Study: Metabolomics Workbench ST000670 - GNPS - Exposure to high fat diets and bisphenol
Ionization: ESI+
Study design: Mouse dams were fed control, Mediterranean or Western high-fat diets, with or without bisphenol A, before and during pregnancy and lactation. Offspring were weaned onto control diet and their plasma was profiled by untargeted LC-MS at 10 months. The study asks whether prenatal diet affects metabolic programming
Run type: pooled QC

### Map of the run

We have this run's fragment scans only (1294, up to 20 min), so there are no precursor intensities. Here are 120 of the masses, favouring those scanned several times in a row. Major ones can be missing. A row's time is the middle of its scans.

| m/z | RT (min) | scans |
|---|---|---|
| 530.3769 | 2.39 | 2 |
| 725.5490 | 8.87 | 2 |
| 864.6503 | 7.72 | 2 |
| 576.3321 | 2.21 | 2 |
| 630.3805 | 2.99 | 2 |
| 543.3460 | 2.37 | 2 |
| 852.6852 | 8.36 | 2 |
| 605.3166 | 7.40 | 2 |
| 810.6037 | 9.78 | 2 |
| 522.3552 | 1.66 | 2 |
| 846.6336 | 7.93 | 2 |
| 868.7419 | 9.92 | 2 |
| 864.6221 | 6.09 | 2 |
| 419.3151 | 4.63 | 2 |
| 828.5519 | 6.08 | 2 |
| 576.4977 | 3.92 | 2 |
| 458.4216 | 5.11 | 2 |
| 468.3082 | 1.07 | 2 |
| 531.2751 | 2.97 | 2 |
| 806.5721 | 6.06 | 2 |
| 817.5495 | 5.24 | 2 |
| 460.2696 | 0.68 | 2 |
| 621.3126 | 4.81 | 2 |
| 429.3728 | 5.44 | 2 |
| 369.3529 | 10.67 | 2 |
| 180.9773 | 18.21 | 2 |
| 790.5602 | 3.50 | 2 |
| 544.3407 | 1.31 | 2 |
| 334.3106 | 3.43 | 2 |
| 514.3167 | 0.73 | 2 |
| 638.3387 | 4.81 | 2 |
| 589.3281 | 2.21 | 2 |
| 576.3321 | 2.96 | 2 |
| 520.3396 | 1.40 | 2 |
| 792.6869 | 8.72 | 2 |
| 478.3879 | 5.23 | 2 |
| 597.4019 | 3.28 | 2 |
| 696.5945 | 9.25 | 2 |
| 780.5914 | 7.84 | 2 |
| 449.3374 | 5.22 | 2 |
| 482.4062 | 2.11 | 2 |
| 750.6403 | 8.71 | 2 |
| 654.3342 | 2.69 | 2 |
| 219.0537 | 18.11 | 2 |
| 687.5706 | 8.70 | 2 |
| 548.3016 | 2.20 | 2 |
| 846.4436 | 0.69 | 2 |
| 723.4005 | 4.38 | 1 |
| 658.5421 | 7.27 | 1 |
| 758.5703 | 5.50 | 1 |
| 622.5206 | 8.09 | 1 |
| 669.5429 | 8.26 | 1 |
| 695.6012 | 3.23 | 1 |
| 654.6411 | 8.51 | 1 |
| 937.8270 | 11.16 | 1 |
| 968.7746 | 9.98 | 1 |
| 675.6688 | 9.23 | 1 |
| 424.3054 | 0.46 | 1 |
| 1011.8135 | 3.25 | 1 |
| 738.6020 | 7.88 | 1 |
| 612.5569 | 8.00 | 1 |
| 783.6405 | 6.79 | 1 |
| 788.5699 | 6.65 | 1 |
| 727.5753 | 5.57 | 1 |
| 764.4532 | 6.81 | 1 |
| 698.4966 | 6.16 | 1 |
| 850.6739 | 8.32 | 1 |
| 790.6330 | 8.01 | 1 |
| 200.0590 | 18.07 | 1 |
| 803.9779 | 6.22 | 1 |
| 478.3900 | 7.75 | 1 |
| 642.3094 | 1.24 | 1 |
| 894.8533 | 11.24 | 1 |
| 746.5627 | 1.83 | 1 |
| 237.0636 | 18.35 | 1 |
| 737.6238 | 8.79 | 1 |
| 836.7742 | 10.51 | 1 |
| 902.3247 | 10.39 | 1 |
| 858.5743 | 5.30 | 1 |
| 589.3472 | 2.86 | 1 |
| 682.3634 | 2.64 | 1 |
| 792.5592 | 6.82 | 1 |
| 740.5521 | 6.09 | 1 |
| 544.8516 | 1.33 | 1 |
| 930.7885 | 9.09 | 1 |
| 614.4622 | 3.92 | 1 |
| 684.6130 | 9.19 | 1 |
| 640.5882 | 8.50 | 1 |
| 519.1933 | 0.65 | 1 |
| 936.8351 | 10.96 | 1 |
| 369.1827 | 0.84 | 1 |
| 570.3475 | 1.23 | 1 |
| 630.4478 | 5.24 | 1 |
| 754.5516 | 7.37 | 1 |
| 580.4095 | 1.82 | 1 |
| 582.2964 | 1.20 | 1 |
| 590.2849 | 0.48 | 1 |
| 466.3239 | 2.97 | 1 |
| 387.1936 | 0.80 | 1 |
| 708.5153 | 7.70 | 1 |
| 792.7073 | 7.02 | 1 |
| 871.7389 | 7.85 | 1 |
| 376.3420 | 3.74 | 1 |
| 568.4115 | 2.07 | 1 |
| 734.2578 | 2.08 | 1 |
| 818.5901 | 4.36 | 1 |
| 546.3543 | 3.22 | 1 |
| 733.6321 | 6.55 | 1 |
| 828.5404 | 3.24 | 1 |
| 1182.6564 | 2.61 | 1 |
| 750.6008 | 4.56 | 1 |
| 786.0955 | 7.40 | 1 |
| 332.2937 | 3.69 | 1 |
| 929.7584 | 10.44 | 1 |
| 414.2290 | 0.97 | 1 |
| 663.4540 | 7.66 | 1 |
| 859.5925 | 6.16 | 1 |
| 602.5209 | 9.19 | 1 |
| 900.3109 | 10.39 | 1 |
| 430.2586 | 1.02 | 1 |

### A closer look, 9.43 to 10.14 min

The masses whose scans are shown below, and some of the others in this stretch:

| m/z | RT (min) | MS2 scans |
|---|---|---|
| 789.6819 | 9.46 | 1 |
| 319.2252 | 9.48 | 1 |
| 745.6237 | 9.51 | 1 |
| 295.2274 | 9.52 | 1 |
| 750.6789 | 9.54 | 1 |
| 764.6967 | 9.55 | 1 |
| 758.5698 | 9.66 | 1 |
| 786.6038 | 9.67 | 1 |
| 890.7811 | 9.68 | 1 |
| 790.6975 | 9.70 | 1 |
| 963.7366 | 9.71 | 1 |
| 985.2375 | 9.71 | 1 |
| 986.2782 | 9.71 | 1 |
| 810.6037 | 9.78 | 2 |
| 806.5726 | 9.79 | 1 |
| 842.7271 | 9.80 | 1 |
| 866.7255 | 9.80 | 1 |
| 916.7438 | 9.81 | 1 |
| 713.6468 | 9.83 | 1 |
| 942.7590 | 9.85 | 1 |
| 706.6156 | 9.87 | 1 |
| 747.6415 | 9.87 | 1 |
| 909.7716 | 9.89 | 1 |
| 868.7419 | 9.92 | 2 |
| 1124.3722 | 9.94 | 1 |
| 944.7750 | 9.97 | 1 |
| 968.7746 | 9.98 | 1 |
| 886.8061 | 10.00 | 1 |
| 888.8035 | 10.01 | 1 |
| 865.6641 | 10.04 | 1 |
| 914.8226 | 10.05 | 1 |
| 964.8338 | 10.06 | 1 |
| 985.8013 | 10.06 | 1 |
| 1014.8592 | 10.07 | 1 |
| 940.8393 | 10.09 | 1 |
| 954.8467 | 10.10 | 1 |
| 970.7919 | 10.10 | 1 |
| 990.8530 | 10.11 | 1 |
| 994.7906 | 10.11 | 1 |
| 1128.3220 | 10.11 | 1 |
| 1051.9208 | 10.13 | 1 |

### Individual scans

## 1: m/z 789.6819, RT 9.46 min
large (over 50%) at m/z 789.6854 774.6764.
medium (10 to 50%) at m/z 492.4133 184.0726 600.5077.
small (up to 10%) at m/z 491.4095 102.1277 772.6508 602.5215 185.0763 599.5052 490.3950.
Neutral losses: NH3 to 772.6508. Small ions: 102.1277 C6H16N+.

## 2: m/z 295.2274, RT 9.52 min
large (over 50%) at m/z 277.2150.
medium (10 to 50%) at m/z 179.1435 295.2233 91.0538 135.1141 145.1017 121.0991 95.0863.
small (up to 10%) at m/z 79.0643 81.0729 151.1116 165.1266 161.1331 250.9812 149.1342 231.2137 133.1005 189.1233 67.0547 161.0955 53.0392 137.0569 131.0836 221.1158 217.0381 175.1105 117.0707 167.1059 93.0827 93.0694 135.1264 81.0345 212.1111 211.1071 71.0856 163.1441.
The ion is C18H31O3+.
Assigned peaks: 53.0392 C4H5+; 67.0547 C5H7+; 91.0538 C7H7+; 93.0694 C7H9+; 95.0863 C7H11+; 117.0707 C9H9+; 133.1005 C10H13+; 145.1017 C11H13+; 151.1116 C10H15O+; 161.0955 C11H13O+; 161.1331 C12H17+; 165.1266 C11H17O+; 167.1059 C10H15O2+; 179.1435 C12H19O+; 277.2150 C18H29O2+ loss of H2O; 295.2233 precursor

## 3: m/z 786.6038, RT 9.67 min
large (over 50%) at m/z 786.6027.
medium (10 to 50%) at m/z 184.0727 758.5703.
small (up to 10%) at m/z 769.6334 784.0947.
The ion is C44H85NO8P+. Likely class: Glycerophospholipids.
Assigned peaks: 184.0727 C5H15NO4P+; 758.5703 C42H81NO8P+ loss of C2H4; 786.6027 precursor

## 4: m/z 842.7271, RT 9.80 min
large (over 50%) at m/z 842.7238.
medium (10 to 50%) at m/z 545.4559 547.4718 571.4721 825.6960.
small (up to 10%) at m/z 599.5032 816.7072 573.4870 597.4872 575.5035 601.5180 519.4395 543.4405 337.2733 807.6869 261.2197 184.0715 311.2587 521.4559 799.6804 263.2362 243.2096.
The ion is C53H96NO6+. Likely class: Glycerolipids.
Assigned peaks: 261.2197 C18H29O+; 311.2587 C19H35O3+; 337.2733 C21H37O3+; 519.4395 C33H59O4+; 521.4559 C33H61O4+; 543.4405 C35H59O4+; 545.4559 C35H61O4+; 547.4718 C35H63O4+; 571.4721 C37H63O4+; 573.4870 C37H65O4+; 575.5035 C37H67O4+; 597.4872 C39H65O4+; 599.5032 C39H67O4+; 601.5180 C39H69O4+; 807.6869 C53H91O5+ loss of H2O + NH3; 816.7072 C51H94NO6+ loss of C2H2; 825.6960 C53H93O6+ loss of NH3; 842.7238 precursor

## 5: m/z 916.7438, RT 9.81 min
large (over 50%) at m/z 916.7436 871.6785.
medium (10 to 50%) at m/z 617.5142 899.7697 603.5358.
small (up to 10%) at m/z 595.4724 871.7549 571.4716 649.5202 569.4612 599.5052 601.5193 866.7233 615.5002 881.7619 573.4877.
Ion C59H98NO6+, likely [M+NH4]+ of C59H94O6; structure open. Likely class: Glycerolipids.
Assigned peaks: 571.4716 C37H63O4+; 595.4724 C39H63O4+; 599.5052 C39H67O4+; 601.5193 C39H69O4+; 603.5358 C39H71O4+; 615.5002 C39H67O5+; 617.5142 C39H69O5+; 649.5202 C43H69O4+; 866.7233 C55H96NO6+ loss of C4H2; 871.6785 C57H91O6+ loss of C2H7N; 916.7436 precursor

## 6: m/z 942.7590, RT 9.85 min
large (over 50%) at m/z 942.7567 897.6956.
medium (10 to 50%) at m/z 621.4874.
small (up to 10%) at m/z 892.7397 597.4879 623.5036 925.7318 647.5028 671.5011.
Lipid: TG 58:11 (C61H96O6, [M+NH4]+). Sum composition; the individual chains are not resolved.
Assigned peaks: 597.4879 C39H65O4+; 621.4874 C41H65O4+; 623.5036 C41H67O4+; 892.7397 C57H98NO6+ loss of C4H2; 897.6956 C59H93O6+ loss of C2H7N; 925.7318 C61H97O6+ loss of NH3; 942.7567 precursor

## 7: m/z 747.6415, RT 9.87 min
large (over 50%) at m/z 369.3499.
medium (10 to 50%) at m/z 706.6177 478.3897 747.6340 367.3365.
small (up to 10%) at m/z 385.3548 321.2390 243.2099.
The ion is C49H83N2O3+. This ion alone may not settle the call.
Assigned peaks: 367.3365 C27H43+; 706.6177 C47H80NO3+ loss of C2H3N; 747.6340 precursor

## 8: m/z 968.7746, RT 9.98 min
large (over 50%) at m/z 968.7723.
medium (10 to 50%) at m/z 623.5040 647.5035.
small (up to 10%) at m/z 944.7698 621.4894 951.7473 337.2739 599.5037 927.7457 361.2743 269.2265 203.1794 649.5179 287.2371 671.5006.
The ion is C63H102NO6+. Likely class: Glycerolipids.
Assigned peaks: 203.1794 C15H23+; 269.2265 C20H29+; 287.2371 C20H31O+; 337.2739 C21H37O3+; 361.2743 C23H37O3+; 599.5037 C39H67O4+; 621.4894 C41H65O4+; 623.5040 C41H67O4+; 647.5035 C43H67O4+; 649.5179 C43H69O4+; 927.7457 C61H99O6+ loss of C2H3N; 951.7473 C63H99O6+ loss of NH3; 968.7723 precursor

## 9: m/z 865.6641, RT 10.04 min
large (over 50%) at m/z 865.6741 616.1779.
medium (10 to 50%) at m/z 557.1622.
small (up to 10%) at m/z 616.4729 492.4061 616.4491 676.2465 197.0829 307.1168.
Best ion formula, uncertain: C53H94KO6+. This ion alone may not settle the call.

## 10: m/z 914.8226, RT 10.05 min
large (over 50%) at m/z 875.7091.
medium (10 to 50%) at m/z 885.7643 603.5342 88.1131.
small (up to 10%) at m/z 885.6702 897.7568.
Best ion formula, uncertain: C58H108NO6+. Some main peaks are unassigned, so the spectrum may be mixed.

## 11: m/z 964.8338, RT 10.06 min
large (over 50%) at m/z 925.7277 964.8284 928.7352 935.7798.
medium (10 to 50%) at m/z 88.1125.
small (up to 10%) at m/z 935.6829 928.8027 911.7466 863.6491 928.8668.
Best ion formula, uncertain: C62H110NO6+. Some main peaks are unassigned, so the spectrum may be mixed.

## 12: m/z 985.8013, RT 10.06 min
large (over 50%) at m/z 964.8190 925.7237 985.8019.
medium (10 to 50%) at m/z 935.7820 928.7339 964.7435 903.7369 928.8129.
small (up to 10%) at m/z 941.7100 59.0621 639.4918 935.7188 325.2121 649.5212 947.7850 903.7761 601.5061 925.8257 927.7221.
Best ion formula, uncertain: C63H105N2O6+. This ion alone may not settle the call.
Assigned peaks: 325.2121 C17H29N2O4+; 639.4918 C43H63N2O2+; 925.7237 C61H97O6+ loss of C2H8N2; 928.7339 C60H98NO6+ loss of C3H7N; 935.7820 C59H103N2O6+ loss of C4H2; 985.8019 precursor

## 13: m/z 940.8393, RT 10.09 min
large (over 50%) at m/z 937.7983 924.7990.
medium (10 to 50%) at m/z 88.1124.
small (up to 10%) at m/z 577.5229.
Best ion formula, uncertain: C60H110NO6+. This scan alone may not settle the call.

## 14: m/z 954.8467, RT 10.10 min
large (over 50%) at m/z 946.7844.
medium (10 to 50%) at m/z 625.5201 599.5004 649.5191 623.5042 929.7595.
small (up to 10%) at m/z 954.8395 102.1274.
Best ion formula, uncertain: C61H112NO6+. This scan alone may not settle the call. Some main peaks are unassigned, so the spectrum may be mixed.

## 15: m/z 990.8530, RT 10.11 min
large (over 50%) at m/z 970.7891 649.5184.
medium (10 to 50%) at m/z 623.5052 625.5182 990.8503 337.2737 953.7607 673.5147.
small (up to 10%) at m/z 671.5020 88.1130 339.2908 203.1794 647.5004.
Best ion formula, uncertain: C64H112NO6+.
Assigned peaks: 337.2737 C21H37O3+; 623.5052 C41H67O4+; 625.5182 C41H69O4+; 649.5184 C43H69O4+; 990.8503 precursor

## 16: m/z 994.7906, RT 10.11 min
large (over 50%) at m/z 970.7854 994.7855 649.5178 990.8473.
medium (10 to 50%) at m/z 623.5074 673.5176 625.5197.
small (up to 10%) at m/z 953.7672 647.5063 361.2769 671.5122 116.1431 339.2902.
The ion is C65H104NO6+.

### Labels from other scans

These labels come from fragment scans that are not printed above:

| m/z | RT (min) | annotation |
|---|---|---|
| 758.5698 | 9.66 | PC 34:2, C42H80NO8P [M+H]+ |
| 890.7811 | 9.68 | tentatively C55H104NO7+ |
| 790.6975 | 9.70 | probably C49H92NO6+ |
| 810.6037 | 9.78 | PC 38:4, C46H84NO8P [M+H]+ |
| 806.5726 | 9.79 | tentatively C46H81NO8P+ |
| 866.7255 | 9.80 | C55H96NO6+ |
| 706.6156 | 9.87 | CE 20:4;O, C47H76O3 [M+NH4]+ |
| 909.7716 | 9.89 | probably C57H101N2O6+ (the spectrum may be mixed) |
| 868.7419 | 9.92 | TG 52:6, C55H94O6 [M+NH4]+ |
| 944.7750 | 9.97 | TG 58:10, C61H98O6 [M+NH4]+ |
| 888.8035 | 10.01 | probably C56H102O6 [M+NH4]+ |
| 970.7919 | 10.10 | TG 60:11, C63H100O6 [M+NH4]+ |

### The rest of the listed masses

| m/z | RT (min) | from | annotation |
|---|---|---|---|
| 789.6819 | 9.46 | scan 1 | unlabelled |
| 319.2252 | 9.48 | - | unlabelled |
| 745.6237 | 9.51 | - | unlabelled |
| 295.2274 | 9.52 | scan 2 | C18H31O3+ |
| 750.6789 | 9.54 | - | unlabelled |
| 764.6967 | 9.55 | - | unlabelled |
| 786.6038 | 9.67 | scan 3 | C44H85NO8P+ |
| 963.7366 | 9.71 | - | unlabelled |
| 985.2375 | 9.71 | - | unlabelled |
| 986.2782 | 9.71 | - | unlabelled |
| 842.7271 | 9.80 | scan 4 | C53H96NO6+ |
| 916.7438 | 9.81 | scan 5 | probably C59H94O6 [M+NH4]+ |
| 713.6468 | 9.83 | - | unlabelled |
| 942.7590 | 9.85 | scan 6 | TG 58:11, C61H96O6 [M+NH4]+ |
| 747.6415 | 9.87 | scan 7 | probably C49H83N2O3+ |
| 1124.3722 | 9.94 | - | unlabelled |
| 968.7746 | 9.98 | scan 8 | C63H102NO6+ |
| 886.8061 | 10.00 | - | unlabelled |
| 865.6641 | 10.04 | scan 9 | tentatively C53H94KO6+ |
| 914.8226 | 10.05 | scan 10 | tentatively C58H108NO6+ (the spectrum may be mixed) |
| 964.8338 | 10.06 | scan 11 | tentatively C62H110NO6+ (the spectrum may be mixed) |
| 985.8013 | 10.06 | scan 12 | tentatively C63H105N2O6+ |
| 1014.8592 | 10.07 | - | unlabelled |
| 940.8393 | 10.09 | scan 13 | tentatively C60H110NO6+ |
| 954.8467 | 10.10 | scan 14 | tentatively C61H112NO6+ (the spectrum may be mixed) |
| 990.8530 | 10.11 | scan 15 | tentatively C64H112NO6+ |
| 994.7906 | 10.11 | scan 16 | probably C65H104NO6+ |
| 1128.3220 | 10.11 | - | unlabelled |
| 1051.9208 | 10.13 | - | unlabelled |